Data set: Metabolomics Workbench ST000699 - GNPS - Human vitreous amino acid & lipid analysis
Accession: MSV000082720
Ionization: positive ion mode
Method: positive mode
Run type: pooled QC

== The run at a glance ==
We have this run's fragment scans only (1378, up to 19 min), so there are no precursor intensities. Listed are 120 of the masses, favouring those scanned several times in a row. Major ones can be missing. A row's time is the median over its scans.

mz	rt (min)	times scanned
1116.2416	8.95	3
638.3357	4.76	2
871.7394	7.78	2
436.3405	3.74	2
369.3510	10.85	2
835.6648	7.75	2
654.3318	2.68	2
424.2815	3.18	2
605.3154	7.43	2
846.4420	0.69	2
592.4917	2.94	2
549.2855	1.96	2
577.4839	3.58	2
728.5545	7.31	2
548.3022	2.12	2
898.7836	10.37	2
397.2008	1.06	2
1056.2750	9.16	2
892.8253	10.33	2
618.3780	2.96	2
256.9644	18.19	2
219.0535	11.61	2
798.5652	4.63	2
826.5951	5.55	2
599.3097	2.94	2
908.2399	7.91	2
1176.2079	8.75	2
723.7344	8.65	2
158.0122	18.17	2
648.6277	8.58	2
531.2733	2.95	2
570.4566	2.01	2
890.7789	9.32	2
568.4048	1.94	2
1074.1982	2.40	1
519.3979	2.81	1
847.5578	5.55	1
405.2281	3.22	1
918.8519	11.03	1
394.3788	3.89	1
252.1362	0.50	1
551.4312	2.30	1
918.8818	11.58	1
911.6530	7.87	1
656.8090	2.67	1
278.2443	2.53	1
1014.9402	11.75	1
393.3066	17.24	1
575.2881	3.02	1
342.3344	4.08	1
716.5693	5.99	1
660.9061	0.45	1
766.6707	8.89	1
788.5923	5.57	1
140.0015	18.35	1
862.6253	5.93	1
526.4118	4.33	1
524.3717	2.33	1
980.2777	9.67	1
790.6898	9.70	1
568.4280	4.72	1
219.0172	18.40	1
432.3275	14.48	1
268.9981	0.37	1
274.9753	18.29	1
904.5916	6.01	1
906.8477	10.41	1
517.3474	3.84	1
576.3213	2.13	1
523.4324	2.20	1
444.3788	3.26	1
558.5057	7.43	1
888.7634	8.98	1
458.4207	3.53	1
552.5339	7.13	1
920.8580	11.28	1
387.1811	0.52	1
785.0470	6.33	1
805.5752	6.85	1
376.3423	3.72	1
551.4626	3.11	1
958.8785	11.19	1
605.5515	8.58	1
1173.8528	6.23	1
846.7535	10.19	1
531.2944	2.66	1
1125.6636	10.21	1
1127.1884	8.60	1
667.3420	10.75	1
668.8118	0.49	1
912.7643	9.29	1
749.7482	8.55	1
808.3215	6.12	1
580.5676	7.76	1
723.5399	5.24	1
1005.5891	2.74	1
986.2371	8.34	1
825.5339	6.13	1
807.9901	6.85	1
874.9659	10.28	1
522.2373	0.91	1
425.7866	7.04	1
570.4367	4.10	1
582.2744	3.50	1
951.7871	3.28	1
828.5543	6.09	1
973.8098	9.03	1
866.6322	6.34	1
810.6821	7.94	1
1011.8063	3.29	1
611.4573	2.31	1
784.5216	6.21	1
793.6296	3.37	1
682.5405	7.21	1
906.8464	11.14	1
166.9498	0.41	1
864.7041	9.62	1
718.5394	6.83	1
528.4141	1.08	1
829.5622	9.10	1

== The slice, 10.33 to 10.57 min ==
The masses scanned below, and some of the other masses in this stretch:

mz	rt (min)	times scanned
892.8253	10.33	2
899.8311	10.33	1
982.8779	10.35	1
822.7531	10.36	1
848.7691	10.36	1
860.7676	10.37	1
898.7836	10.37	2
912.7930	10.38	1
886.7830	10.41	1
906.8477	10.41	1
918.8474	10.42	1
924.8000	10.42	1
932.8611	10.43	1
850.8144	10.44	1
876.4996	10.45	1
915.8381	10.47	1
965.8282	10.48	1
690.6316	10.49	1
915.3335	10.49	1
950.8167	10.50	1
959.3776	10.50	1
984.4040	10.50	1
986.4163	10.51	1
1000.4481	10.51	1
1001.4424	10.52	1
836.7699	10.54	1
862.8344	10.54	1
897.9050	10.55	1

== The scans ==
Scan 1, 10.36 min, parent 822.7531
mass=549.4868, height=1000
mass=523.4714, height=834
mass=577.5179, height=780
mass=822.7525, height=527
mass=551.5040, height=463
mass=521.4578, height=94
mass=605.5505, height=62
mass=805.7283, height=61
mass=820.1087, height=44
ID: [M+NH4]+ of TG 48:1, C51H96O6 (rule-based lipid annotation).

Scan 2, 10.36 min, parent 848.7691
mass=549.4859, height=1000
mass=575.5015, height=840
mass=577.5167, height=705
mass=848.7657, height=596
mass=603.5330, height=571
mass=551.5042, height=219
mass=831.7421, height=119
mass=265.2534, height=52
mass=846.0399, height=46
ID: Assigned ions: 603.5330 C39H71O4+, 577.5167 C37H69O4+, 575.5015 C37H67O4+, 549.4859 C35H65O4+. Lipid: TG 50:2 (C53H98O6, [M+NH4]+).

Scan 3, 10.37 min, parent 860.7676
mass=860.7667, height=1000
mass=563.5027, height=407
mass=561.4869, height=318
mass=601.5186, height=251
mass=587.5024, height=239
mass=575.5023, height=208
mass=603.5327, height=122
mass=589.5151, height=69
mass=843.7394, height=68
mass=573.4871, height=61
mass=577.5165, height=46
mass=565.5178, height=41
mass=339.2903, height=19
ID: Peaks explained: 601.5186 C39H69O4+, 587.5024 C38H67O4+, 563.5027 C36H67O4+, 561.4869 C36H65O4+. [M+NH4]+ of TG 51:3, C54H98O6 (rule-based lipid annotation).

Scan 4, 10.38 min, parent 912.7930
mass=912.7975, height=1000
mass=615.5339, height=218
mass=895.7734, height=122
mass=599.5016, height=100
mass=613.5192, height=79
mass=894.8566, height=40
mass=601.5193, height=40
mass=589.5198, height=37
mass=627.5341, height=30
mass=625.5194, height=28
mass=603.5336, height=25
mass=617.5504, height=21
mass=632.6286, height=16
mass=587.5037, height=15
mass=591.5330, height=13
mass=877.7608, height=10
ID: Assigned product ions: 895.7734 C58H103O6+, 615.5339 C40H71O4+, 613.5192 C40H69O4+, 601.5193 C39H69O4+, 599.5016 C39H67O4+, 589.5198 C38H69O4+. Ion C58H106NO6+, likely [M+NH4]+ of C58H102O6; structure open. Class: Glycerolipids.

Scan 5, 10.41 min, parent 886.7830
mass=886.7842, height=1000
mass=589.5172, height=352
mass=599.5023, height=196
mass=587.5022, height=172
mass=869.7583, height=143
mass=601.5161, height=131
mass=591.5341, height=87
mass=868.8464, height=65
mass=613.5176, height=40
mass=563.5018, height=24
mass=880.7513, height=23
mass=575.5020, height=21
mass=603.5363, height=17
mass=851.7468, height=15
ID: Fragment formulas: 599.5023 C39H67O4+, 589.5172 C38H69O4+, 587.5022 C38H67O4+. triacylglycerol; TG 53:4; C56H100O6; [M+NH4]+.

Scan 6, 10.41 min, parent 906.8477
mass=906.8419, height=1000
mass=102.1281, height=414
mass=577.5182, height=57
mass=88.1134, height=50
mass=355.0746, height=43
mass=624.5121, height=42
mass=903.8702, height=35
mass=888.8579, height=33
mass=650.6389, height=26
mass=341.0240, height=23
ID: Tentative composition C57H112NO6+. Class: Glycerolipids.

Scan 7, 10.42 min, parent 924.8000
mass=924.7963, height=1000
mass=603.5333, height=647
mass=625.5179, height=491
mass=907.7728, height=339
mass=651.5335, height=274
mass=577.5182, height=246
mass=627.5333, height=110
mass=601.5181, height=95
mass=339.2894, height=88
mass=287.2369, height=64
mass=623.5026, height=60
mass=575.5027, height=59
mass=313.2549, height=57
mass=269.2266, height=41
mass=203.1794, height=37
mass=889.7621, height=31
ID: Peaks explained: 907.7728 C59H103O6+, 625.5179 C41H69O4+, 603.5333 C39H71O4+. Lipid: TG 56:6 (C59H102O6, [M+NH4]+).

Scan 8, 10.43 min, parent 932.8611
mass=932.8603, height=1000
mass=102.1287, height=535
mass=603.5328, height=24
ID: Tentative composition C59H114NO6+.

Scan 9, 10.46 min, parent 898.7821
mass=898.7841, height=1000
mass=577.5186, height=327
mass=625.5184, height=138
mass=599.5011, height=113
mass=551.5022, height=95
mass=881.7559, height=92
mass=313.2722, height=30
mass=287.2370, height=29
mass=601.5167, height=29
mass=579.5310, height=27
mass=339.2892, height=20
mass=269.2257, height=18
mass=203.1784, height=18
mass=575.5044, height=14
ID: Peaks explained: 881.7559 C57H101O6+, 625.5184 C41H69O4+, 599.5011 C39H67O4+, 577.5186 C37H69O4+, 551.5022 C35H67O4+, 313.2722 C19H37O3+. triacylglycerol; TG 54:5; C57H100O6; [M+NH4]+. Only the total of carbons and double bonds is known.

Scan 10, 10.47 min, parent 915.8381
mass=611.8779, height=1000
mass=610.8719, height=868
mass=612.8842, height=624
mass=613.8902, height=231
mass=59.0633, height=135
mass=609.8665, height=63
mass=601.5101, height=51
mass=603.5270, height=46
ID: Tentative composition C59H111O6+. This ion alone may not settle the call. Some main peaks are unassigned, so the spectrum may be mixed.

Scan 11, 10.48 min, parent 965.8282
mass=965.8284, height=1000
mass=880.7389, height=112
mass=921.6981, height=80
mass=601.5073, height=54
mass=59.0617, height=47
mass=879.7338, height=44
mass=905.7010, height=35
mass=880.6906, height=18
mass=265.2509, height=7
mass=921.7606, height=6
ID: The ion is C61H109N2O6+. This ion alone may not settle the call.

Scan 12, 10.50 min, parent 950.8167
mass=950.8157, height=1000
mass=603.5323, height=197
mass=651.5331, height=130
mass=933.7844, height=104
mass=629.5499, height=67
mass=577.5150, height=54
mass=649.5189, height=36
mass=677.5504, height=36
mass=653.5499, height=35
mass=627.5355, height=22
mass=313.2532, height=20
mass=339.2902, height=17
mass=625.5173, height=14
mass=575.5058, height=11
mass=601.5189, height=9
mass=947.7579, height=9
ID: Assigned ions: 651.5331 C43H71O4+, 603.5323 C39H71O4+. The ion is C61H108NO6+. Class: Glycerolipids.

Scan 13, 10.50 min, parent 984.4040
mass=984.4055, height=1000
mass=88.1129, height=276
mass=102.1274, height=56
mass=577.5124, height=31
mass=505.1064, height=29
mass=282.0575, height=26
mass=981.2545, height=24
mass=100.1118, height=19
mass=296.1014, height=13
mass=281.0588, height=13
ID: Small ions: 102.1274 C6H16N+, 100.1118 C6H14N+, 88.1129 C5H14N+.

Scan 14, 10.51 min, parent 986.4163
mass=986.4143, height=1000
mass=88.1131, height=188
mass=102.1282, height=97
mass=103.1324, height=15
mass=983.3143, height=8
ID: Small ions: 102.1282 C6H16N+, 88.1131 C5H14N+.

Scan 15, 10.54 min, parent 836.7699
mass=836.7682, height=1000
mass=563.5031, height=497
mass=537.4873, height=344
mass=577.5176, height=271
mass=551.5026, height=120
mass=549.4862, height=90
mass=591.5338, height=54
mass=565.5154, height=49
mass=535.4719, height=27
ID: Assigned product ions: 577.5176 C37H69O4+, 563.5031 C36H67O4+, 551.5026 C35H67O4+, 537.4873 C34H65O4+. Lipid: TG 49:1 (C52H98O6, [M+NH4]+).

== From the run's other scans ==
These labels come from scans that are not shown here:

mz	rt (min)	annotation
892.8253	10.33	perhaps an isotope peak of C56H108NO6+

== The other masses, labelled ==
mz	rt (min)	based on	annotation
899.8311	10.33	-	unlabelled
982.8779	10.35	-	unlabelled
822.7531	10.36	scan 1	TG 48:1, C51H96O6 [M+NH4]+
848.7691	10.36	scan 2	TG 50:2, C53H98O6 [M+NH4]+
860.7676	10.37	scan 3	TG 51:3, C54H98O6 [M+NH4]+
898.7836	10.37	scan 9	TG 54:5, C57H100O6 [M+NH4]+
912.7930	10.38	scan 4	probably C58H102O6 [M+NH4]+
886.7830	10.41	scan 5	TG 53:4, C56H100O6 [M+NH4]+
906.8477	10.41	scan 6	tentatively C57H112NO6+
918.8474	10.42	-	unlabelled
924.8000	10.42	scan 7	TG 56:6, C59H102O6 [M+NH4]+
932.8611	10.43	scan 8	tentatively C59H114NO6+
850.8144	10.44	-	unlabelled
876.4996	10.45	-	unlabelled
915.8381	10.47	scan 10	tentatively C59H111O6+ (the spectrum may be mixed)
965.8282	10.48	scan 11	probably C61H109N2O6+
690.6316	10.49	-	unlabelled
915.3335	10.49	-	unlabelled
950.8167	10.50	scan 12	C61H108NO6+
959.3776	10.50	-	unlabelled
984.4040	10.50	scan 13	unlabelled
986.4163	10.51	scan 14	unlabelled
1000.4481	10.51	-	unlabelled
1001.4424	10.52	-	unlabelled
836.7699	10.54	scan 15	TG 49:1, C52H98O6 [M+NH4]+
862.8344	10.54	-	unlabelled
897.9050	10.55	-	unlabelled